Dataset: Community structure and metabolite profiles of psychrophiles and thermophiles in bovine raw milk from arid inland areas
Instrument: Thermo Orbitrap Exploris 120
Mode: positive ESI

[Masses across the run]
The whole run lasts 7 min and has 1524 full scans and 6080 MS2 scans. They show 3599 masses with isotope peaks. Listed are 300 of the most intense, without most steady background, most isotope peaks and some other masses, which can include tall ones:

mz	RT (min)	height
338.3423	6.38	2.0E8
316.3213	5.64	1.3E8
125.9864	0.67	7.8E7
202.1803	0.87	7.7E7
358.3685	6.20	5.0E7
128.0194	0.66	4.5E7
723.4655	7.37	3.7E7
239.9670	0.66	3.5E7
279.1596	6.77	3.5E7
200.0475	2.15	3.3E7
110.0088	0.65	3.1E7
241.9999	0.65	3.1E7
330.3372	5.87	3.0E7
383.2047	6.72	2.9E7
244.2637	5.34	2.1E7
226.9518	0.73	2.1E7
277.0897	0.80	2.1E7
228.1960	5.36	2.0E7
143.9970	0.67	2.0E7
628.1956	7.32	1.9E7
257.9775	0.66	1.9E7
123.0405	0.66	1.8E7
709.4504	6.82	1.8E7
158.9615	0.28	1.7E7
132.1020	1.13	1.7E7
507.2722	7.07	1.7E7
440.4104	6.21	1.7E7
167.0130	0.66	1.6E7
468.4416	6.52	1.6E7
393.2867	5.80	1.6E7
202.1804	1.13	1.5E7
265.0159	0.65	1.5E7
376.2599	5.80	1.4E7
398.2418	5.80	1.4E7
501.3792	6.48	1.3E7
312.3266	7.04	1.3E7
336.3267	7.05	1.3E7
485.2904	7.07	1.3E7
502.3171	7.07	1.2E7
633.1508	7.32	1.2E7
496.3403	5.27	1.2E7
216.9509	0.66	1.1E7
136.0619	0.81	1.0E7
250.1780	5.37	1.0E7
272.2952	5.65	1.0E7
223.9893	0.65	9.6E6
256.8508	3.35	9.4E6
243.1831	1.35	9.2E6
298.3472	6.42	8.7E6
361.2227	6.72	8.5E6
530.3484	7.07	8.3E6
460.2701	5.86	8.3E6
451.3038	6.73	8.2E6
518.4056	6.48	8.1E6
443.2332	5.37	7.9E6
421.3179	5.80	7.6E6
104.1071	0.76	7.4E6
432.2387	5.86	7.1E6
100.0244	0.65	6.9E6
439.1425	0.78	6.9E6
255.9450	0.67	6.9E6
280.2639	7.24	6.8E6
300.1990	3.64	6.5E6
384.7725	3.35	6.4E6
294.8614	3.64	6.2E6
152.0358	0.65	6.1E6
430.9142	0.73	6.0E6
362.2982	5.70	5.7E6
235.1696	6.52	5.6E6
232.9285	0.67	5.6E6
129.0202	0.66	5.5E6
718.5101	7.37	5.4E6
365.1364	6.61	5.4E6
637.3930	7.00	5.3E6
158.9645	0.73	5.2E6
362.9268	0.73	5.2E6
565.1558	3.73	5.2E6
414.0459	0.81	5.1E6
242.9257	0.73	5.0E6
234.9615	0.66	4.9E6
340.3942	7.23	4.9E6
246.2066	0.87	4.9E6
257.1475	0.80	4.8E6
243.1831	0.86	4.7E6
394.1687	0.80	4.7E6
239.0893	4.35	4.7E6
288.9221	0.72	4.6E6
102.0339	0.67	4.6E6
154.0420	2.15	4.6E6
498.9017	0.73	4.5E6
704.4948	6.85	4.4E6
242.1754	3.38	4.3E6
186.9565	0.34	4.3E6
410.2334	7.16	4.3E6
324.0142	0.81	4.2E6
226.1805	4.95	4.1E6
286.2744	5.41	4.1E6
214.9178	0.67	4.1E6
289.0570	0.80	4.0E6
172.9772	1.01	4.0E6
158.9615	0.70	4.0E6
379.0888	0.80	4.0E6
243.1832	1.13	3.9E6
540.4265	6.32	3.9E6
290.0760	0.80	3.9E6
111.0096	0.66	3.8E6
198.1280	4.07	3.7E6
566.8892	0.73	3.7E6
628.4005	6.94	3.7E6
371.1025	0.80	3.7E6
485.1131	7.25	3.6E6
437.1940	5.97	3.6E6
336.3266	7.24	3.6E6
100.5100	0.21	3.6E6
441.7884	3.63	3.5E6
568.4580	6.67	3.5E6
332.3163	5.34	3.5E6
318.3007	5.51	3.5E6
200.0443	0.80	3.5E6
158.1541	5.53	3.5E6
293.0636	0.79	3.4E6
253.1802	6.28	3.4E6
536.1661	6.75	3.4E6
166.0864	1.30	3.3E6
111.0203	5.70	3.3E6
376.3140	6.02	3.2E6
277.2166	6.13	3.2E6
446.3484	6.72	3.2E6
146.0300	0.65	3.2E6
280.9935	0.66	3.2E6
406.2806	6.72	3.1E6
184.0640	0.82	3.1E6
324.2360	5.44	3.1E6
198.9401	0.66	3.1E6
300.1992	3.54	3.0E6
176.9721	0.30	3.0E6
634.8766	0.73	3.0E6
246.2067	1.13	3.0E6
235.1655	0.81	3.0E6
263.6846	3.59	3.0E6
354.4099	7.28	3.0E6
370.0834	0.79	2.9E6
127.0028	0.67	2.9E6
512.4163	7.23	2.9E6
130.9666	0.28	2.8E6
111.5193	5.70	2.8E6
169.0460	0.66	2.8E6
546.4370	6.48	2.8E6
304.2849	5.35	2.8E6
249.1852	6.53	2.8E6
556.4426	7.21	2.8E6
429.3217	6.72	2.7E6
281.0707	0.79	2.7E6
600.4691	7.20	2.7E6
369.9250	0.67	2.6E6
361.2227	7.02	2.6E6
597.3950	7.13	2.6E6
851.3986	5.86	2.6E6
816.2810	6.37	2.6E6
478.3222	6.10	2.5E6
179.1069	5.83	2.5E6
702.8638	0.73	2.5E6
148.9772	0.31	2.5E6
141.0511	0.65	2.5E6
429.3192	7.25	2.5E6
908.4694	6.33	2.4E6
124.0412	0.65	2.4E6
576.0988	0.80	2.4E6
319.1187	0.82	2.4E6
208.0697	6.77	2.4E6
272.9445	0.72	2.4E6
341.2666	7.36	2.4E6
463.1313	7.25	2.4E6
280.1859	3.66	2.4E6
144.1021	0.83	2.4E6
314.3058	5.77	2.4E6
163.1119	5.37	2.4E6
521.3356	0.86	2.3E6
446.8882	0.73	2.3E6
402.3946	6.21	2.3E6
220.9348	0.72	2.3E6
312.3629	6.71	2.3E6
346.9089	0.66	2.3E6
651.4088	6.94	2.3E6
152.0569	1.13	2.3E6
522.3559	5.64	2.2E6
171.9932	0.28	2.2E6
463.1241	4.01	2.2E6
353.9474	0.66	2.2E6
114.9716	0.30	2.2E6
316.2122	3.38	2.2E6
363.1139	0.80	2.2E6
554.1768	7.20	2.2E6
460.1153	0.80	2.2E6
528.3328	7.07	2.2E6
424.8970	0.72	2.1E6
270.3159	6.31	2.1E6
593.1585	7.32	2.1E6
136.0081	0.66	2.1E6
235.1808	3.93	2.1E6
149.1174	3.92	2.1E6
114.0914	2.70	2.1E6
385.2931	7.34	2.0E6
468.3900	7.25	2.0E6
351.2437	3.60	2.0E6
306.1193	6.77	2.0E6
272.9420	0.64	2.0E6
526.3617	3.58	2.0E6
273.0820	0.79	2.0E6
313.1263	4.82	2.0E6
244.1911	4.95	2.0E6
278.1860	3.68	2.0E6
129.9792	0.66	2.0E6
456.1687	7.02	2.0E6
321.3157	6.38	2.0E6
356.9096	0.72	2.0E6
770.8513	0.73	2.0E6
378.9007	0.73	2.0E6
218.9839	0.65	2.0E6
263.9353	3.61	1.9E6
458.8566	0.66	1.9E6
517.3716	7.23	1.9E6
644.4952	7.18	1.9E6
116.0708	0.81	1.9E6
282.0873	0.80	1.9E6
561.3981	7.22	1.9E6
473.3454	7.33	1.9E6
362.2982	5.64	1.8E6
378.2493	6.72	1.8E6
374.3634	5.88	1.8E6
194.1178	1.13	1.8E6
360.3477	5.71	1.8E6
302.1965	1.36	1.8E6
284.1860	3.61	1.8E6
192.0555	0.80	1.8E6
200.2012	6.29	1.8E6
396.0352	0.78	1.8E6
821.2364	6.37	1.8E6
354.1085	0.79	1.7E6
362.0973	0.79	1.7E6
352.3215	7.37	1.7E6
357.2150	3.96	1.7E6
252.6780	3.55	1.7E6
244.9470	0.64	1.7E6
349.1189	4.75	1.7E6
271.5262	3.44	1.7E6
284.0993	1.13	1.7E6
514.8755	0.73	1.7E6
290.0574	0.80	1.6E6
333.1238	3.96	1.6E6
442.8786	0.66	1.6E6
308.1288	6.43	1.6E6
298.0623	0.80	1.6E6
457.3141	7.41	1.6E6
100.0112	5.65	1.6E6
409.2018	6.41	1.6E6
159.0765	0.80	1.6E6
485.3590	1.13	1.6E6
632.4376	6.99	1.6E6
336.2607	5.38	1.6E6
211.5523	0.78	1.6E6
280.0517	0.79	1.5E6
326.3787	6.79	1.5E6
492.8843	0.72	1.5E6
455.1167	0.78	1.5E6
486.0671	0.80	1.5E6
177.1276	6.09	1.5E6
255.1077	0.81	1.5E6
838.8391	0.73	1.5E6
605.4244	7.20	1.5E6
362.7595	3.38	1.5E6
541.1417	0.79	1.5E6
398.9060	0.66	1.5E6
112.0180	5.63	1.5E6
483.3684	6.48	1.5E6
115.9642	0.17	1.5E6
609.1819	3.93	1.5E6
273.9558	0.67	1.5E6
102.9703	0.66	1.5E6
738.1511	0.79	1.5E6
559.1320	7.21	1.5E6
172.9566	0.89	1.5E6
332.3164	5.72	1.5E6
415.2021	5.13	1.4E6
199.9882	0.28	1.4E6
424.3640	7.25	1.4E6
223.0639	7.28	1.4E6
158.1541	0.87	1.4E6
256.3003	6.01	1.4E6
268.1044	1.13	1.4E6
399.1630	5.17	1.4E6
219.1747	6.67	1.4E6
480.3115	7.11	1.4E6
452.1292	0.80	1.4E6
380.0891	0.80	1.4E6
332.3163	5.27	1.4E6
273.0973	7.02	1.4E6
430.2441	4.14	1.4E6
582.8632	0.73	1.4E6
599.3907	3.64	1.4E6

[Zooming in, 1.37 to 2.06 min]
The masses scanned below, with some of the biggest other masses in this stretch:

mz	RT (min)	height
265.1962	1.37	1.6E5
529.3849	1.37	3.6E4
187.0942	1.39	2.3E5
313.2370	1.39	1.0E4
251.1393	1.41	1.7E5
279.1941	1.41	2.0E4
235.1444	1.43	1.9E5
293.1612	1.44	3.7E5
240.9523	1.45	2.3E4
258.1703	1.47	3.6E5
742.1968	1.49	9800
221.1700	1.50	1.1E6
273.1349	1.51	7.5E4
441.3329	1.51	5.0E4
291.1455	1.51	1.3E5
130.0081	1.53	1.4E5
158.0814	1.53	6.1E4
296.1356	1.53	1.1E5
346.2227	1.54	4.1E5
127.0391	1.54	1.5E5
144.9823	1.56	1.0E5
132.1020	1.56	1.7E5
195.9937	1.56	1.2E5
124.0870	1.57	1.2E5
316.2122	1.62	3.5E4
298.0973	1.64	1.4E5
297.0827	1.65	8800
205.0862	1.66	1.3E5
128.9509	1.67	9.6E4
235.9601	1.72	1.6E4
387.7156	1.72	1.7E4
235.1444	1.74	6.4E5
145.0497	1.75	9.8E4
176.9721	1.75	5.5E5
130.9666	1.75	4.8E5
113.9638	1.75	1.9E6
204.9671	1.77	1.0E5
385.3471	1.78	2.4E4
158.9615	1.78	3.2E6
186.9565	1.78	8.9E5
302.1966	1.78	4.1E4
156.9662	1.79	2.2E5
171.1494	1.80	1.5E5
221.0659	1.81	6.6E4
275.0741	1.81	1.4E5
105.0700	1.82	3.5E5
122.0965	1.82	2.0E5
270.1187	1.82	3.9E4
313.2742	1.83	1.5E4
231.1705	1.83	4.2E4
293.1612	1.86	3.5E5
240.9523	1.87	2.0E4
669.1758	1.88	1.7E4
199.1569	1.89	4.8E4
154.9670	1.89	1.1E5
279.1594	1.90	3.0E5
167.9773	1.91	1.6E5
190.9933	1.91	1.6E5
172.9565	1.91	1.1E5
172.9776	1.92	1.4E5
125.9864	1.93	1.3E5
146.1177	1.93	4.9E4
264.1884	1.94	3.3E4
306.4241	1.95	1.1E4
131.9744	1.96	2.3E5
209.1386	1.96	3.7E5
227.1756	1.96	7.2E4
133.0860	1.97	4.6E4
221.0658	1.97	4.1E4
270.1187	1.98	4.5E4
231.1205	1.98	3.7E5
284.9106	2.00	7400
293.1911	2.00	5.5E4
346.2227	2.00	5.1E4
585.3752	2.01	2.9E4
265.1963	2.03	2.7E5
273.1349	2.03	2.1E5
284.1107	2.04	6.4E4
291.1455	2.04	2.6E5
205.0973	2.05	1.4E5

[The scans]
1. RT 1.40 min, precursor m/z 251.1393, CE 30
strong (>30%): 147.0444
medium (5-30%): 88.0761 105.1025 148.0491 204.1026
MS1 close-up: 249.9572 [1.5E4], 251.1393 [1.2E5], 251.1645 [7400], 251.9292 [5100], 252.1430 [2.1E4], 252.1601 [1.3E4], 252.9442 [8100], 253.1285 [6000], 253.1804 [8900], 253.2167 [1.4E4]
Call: Likely formula C13H18N2O3 ([M+H]+, ion C13H19N2O3+).
Chance of each structure for C13H18N2O3 [M+H]+: 1-Coumaroyl-2-hydroxyputrescine, NCCC(O)CNC(=O)C=Cc1ccc(O)cc1 33% | none of these 67%

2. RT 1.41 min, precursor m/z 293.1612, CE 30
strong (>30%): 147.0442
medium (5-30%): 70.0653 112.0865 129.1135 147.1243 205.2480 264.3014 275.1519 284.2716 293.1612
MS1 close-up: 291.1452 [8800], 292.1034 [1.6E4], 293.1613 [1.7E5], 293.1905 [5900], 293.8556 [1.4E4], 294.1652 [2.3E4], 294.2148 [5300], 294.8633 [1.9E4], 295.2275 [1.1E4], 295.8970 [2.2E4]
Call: Peaks explained: 147.1243 C5H15N4O+, 147.0442 C9H7O2+, 129.1135 C5H13N4+, 112.0865 C5H10N3+, 70.0653 C4H8N+. Likely formula C14H20N4O3 ([M+H]+, ion C14H21N4O3+).
Chance of each structure for C14H20N4O3 [M+H]+: N=C(N)NCC(O)CCNC(=O)C=Cc1ccc(O)cc1 48% | NC(N)=NCCC(O)CNC(=O)C=Cc1ccc(O)cc1 3% | none of these 49%

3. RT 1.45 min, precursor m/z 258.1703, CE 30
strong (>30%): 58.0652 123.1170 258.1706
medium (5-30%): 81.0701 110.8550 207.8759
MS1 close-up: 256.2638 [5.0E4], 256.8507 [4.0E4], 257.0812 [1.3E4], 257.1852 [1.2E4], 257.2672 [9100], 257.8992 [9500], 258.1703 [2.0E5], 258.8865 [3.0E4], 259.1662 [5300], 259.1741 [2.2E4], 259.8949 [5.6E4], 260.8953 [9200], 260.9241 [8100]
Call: Composition C13H24NO4+; not identified further.

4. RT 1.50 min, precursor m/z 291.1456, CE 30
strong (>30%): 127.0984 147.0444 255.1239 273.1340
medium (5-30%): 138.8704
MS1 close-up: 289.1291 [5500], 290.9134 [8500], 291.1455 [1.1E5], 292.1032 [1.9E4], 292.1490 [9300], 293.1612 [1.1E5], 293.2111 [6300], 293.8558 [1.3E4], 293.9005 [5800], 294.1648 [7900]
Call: Level 4: C14H18N4O3 | [M+H]+.

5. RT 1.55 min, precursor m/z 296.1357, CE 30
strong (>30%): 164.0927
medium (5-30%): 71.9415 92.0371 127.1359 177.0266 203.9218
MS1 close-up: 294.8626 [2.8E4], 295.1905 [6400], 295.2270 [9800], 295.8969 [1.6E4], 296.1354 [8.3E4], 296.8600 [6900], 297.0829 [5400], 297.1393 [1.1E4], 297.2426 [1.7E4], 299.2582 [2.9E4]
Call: Tentatively N6,N6-Dimethyladenosine, CN(C)c1ncnc2c1ncn2C1OC(CO)C(O)C1O (C12H17N5O4, [M+H]+).
Chance of each structure for C12H17N5O4 [M+H]+: N6,N6-Dimethyladenosine, CN(C)c1ncnc2c1ncn2C1OC(CO)C(O)C1O 52% | none of these 48%

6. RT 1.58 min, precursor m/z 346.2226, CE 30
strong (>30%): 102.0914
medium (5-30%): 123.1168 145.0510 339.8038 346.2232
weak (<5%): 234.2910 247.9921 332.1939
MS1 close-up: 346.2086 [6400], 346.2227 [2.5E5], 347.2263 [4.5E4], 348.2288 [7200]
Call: Likely formula C17H31NO6 ([M+H]+, ion C17H32NO6+).
Chance of each structure for C17H31NO6 [M+H]+: CC1(C)CC(OC(=O)CCC(=O)OCCO)CC(C)(C)N1CCO (in silico) 16% | CC1(C)CC(OCCOC(=O)CCC(=O)O)CC(C)(C)N1CCO (in silico) 5% | none of these 79%

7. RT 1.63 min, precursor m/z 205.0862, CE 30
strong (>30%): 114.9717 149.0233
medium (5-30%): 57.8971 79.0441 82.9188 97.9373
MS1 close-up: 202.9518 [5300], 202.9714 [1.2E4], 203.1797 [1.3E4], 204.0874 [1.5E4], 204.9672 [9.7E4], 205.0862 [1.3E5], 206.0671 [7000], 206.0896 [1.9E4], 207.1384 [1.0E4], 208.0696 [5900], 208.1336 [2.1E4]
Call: Likely formula C12H12O3 ([M+H]+, ion C12H13O3+). Some main peaks are unassigned, so the spectrum may be mixed.

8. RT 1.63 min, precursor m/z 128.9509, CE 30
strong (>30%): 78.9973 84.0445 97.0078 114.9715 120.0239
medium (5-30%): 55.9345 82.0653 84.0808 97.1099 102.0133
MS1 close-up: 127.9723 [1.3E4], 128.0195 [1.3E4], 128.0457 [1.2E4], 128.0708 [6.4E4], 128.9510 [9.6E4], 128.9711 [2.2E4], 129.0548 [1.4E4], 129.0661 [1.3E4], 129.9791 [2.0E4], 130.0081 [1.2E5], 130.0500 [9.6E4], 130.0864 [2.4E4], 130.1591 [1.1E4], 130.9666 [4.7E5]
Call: No annotation.

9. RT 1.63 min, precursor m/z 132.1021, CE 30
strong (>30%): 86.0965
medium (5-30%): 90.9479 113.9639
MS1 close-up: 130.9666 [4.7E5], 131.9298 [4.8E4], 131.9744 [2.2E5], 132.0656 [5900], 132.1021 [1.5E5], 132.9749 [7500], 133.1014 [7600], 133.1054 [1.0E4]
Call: [M+H]+ of C6H13NO2; a weak lead is Isoleucine, CCC(C)C(N)C(=O)O or something close to it. Class: Carboxylic acids and derivatives. The spectrum may be mixed.

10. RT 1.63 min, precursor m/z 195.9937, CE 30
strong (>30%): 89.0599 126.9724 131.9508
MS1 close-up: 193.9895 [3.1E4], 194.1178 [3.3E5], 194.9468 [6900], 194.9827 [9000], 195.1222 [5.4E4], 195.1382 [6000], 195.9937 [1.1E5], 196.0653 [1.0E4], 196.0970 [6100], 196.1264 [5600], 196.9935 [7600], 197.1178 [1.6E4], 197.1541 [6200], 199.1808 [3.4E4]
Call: Likely inorganic or metal-containing ion. A better scan would help confirm this.

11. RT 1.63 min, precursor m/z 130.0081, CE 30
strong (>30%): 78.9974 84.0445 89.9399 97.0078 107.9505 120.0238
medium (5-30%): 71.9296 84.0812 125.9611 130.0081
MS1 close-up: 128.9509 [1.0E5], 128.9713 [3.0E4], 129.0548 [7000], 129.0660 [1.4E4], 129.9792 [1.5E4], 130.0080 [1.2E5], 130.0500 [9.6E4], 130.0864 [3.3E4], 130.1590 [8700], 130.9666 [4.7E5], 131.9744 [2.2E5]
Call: Not annotated. The spectrum may be mixed.

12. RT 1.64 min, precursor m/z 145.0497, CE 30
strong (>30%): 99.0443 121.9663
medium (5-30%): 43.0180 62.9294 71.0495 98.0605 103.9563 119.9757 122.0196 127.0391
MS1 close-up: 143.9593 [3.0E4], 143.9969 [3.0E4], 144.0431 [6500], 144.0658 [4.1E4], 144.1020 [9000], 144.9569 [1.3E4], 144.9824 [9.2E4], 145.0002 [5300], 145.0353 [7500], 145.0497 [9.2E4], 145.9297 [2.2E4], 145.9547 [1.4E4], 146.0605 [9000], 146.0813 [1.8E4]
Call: Composition C6H9O4+; not identified further. Some main peaks are unassigned, so the spectrum may be mixed. The spectrum may be mixed.

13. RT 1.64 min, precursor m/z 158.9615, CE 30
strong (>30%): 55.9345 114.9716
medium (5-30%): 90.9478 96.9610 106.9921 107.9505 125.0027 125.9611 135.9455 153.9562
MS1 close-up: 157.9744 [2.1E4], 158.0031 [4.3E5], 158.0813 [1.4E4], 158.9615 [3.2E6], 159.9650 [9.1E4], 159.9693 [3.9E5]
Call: Likely salt cluster ion.

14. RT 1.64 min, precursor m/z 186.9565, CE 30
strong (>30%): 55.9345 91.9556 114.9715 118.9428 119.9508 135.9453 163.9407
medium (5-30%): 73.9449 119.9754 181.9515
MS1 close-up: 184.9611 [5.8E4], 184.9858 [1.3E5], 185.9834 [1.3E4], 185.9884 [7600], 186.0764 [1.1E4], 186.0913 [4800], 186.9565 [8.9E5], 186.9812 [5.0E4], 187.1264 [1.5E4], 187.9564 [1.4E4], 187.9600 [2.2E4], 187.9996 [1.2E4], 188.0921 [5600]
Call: Likely inorganic or metal-containing ion.

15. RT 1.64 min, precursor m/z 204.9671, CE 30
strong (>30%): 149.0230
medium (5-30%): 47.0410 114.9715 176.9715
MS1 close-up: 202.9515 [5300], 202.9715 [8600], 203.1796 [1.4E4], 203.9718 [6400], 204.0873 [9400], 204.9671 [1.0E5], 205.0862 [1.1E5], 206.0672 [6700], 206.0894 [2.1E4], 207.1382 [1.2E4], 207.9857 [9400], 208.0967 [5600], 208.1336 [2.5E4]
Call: Likely inorganic or metal-containing ion. A better scan would help confirm this. The spectrum may be mixed.

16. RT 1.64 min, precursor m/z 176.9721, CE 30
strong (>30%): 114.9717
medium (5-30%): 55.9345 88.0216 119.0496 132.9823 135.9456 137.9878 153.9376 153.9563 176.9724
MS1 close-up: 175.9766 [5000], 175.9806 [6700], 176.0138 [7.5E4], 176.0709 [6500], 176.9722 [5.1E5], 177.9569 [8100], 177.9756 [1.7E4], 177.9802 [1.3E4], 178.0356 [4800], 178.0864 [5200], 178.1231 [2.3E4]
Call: Likely inorganic or metal-containing ion.

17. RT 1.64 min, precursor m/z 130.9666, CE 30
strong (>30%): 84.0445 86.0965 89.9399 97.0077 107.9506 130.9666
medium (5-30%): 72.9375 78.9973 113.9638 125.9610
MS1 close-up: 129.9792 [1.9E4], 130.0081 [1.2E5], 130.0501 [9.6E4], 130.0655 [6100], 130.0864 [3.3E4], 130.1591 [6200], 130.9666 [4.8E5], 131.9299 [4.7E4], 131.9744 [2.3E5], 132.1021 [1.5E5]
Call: Not annotated.

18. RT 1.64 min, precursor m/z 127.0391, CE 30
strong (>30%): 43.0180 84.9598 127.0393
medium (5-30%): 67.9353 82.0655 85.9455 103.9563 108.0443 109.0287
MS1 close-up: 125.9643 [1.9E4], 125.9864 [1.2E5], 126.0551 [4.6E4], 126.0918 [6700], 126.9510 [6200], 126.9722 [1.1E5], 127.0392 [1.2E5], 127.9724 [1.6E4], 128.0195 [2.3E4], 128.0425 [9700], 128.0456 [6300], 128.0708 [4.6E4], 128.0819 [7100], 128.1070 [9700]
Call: Peaks explained: 109.0287 C6H5O2+, 43.0180 C2H3O+. Composition C6H7O3+; not identified further. The spectrum may be mixed.

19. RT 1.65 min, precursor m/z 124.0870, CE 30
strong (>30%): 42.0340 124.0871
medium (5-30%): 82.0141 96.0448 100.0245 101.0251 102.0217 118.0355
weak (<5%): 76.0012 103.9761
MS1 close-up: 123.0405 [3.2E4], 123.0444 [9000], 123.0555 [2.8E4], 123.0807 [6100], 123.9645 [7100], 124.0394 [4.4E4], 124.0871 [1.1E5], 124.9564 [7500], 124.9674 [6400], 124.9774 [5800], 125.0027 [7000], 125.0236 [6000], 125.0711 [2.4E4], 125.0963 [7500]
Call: Ion formula probably C6H10N3+.

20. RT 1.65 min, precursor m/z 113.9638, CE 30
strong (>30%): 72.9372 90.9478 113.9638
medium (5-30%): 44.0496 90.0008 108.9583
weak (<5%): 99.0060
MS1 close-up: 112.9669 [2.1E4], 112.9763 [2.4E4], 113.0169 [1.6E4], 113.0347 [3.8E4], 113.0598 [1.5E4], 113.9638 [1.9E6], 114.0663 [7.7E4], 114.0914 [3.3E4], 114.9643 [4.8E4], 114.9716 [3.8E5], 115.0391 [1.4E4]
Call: Reads as iron adduct ion (FeC2H4NO+).

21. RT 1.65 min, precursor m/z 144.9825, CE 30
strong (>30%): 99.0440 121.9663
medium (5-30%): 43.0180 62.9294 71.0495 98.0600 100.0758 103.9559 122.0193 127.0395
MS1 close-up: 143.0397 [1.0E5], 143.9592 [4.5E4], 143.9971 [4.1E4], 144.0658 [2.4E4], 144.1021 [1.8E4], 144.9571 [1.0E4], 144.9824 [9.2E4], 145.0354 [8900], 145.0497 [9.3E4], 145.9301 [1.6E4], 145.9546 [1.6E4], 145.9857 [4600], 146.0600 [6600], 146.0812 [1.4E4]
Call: Likely inorganic or metal-containing ion. A better scan would help confirm this. The spectrum may be mixed.

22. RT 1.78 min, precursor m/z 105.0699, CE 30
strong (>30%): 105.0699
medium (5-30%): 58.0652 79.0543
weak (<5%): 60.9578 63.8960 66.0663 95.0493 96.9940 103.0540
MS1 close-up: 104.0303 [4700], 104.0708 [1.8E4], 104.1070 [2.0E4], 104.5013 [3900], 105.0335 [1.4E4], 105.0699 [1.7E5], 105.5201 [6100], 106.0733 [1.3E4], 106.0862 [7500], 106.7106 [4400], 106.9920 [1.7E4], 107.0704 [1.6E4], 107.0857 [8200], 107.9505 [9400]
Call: Composition C8H9+; not identified further.

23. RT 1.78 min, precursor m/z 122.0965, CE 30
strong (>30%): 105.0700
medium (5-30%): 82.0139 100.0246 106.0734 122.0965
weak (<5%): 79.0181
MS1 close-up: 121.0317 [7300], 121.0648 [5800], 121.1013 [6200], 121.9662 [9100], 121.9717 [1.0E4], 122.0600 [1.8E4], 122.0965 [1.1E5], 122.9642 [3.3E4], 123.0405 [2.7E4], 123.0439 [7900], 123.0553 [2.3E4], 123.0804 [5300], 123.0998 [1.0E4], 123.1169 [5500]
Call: Composition C8H12N+; not identified further. Class: Benzene and substituted derivatives.

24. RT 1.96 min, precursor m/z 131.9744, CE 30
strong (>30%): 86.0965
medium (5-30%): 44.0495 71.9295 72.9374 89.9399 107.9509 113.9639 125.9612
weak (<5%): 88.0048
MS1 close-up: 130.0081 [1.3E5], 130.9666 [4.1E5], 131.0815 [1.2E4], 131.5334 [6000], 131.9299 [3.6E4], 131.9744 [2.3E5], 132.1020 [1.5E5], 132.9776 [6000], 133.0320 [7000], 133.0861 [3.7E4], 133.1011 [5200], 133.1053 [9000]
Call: Reads as iron adduct ion (FeC2H6NO2+).

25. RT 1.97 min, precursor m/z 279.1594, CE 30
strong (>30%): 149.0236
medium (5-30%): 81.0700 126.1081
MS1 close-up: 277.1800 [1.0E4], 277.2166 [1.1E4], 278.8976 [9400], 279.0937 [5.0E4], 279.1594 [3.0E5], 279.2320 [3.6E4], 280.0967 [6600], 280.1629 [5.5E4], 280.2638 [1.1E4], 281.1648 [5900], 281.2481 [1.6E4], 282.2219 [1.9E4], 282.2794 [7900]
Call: Likely formula C16H22O4 ([M+H]+, ion C16H23O4+).

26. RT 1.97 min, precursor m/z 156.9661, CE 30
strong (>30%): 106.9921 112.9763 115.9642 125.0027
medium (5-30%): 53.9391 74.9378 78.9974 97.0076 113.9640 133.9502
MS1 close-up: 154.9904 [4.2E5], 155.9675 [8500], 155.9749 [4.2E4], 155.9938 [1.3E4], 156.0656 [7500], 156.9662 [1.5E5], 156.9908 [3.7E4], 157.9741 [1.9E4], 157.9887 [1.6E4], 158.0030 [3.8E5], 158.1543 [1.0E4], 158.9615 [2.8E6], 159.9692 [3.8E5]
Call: Likely inorganic or metal-containing ion.

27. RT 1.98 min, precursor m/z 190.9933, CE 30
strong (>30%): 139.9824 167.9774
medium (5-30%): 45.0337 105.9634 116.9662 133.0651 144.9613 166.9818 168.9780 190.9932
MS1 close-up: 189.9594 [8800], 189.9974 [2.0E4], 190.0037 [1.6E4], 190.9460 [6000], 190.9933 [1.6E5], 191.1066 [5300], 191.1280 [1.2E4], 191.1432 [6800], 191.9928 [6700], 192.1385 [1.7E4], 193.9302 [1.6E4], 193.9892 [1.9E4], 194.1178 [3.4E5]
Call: Likely inorganic or metal-containing ion.

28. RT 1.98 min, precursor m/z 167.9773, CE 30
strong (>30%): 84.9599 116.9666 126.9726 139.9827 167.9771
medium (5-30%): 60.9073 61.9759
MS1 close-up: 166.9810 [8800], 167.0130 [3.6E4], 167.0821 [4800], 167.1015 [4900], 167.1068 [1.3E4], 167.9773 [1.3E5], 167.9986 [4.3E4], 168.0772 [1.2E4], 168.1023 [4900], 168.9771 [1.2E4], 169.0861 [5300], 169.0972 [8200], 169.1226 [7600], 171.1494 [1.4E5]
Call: Likely inorganic or metal-containing ion.

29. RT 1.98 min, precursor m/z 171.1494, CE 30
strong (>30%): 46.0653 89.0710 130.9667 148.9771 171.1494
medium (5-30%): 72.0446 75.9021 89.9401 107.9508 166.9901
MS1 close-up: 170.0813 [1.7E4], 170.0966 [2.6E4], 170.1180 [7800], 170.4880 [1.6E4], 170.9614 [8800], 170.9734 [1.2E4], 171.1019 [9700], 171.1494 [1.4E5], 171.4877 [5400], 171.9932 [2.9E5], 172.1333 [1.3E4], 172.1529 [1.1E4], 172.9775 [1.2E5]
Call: Peaks explained: 89.0710 C3H9N2O+, 72.0446 C3H6NO+, 46.0653 C2H8N+. Ion formula probably C9H19N2O+. Some main peaks are unassigned, so the spectrum may be mixed.

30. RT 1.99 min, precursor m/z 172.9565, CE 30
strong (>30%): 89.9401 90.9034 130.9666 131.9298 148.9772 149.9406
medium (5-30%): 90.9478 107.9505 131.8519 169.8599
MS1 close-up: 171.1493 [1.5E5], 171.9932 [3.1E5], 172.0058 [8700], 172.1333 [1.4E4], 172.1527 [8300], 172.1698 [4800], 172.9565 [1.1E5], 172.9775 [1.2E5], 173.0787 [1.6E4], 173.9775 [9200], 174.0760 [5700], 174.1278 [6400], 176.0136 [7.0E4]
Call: Likely inorganic or metal-containing ion. The spectrum may be mixed.

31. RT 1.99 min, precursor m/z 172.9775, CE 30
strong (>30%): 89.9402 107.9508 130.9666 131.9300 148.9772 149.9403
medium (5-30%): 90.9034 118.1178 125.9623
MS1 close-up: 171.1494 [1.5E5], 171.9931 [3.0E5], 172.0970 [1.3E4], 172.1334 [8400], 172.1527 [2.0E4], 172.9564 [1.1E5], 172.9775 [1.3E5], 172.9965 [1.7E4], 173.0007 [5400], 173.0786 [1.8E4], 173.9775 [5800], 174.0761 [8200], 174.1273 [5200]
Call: Likely inorganic or metal-containing ion. The spectrum may be mixed.

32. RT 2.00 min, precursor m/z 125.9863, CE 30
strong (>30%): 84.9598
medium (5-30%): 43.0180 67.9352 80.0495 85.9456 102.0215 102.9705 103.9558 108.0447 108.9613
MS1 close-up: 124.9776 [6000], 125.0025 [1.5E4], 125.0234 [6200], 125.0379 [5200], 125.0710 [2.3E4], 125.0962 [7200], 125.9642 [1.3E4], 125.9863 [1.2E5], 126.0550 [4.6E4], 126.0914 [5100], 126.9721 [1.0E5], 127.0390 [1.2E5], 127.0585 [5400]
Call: Likely inorganic or metal-containing ion.

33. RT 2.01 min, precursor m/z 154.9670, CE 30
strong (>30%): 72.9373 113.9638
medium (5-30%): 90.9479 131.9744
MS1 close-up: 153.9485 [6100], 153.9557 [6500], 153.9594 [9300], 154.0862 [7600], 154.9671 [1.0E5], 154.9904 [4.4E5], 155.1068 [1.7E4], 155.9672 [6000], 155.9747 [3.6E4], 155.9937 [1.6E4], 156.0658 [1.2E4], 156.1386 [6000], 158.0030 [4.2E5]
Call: Likely inorganic or metal-containing ion. The spectrum may be mixed.

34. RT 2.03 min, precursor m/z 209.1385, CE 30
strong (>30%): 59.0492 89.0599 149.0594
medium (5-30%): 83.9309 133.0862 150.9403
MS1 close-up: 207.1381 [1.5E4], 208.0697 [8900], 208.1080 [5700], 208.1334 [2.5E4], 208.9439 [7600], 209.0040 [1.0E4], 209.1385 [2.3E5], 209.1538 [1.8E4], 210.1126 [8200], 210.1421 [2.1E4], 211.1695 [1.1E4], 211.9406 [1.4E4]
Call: Tentatively COCCOCCOCCOCCO (C9H20O5, [M+H]+).
Chance of each structure for C9H20O5 [M+H]+: COCCOCCOCCOCCO 56% | 3-[2-[2-(2-hydroxyethoxy)ethoxy]ethoxy]propan-1-ol, OCCCOCCOCCOCCO (in silico) 6% | none of these 38%

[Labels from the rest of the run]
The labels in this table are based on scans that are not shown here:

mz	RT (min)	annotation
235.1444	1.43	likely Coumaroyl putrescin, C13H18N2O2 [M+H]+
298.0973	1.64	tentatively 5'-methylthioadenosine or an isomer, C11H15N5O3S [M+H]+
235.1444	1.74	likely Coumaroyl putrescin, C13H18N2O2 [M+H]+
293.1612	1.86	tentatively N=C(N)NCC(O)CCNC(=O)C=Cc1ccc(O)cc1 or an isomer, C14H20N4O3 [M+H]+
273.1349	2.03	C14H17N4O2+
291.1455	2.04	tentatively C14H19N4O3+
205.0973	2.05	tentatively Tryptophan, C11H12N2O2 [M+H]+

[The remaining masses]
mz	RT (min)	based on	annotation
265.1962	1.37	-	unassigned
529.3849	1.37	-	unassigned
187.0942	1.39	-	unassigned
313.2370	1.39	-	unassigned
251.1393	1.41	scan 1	probably C13H18N2O3 [M+H]+
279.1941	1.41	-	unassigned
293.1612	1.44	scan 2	probably C14H20N4O3 [M+H]+
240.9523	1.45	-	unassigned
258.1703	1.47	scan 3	C13H24NO4+
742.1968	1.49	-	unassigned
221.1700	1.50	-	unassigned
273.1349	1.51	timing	probably [M+H-H2O]+ of the molecule that gives 291.1455 (C14H18N4O3)
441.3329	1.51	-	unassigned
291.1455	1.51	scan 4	probably C14H18N4O3 [M+H]+
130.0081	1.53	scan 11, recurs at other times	unassigned (perhaps background, or a peak's tail)
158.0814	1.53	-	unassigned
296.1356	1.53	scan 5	tentatively N6,N6-Dimethyladenosine, C12H17N5O4 [M+H]+
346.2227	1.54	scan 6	probably C17H31NO6 [M+H]+
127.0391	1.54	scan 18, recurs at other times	probably C6H7O3+ (the spectrum may be mixed) (perhaps background, or a peak's tail)
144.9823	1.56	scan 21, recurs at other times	probably an inorganic or metal-containing ion (perhaps background, or a peak's tail)
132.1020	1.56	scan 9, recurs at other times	tentatively Isoleucine or an isomer, C6H13NO2 [M+H]+ (the spectrum may be mixed) (perhaps background, or a peak's tail)
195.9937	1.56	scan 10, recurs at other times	probably an inorganic or metal-containing ion (perhaps background, or a peak's tail)
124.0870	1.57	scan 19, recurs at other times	tentatively C6H10N3+ (perhaps background, or a peak's tail)
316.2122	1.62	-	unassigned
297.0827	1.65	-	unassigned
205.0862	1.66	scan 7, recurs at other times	probably C12H12O3 [M+H]+ (the spectrum may be mixed) (perhaps background, or a peak's tail)
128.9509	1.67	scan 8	unassigned
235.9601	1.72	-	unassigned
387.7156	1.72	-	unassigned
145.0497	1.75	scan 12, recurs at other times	probably C6H9O4+ (the spectrum may be mixed) (perhaps background, or a peak's tail)
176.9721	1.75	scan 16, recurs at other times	probably an inorganic or metal-containing ion (perhaps background, or a peak's tail)
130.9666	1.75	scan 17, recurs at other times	unassigned (perhaps background, or a peak's tail)
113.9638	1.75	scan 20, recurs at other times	probably an iron adduct ion (perhaps background, or a peak's tail)
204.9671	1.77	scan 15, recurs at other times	probably an inorganic or metal-containing ion (perhaps background, or a peak's tail)
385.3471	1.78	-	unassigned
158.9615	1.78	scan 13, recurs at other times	probably a salt cluster ion (perhaps background, or a peak's tail)
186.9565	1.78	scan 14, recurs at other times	probably an inorganic or metal-containing ion (perhaps background, or a peak's tail)
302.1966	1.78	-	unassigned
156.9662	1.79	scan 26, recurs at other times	probably an inorganic or metal-containing ion (perhaps background, or a peak's tail)
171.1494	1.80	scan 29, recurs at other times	tentatively C9H19N2O+ (the spectrum may be mixed) (perhaps background, or a peak's tail)
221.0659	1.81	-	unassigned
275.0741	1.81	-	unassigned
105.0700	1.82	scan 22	probably C8H9+
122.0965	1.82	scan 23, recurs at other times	C8H12N+ (perhaps background, or a peak's tail)
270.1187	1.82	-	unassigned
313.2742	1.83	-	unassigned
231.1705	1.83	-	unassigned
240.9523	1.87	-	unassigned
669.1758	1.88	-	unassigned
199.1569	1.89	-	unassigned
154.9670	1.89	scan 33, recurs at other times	probably an inorganic or metal-containing ion (perhaps background, or a peak's tail)
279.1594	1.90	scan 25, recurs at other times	probably C16H22O4 [M+H]+ (perhaps background, or a peak's tail)
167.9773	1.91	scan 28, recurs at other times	probably an inorganic or metal-containing ion (perhaps background, or a peak's tail)
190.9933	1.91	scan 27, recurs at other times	probably an inorganic or metal-containing ion (perhaps background, or a peak's tail)
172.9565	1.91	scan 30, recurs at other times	probably an inorganic or metal-containing ion (perhaps background, or a peak's tail)
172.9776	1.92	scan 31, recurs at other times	probably an inorganic or metal-containing ion (perhaps background, or a peak's tail)
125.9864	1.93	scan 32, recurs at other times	probably an inorganic or metal-containing ion (perhaps background, or a peak's tail)
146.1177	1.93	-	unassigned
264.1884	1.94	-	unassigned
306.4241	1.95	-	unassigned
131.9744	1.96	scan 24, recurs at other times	probably an iron adduct ion (perhaps background, or a peak's tail)
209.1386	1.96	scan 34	tentatively COCCOCCOCCOCCO, C9H20O5 [M+H]+, usually a lab contaminant
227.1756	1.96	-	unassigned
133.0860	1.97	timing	probably an in-source fragment of the molecule that gives 209.1386 (tentatively COCCOCCOCCOCCO), usually a lab contaminant
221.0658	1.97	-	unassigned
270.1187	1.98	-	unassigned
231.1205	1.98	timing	probably [M+Na]+ of the molecule that gives 209.1386 (tentatively COCCOCCOCCOCCO), usually a lab contaminant
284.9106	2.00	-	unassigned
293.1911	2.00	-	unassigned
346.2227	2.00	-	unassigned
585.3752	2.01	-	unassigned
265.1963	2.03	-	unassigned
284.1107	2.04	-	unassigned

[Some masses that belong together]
- At 1.51 min, 2 masses probably come from one molecule, C14H18N4O3: 291.1455 [M+H]+ and 273.1349 [M+H-H2O]+.
- At 1.96 min, 3 masses probably come from one molecule, tentatively COCCOCCOCCOCCO (C9H20O5), usually a lab contaminant: 209.1386 [M+H]+, 231.1205 [M+Na]+ and 133.0860 fragment.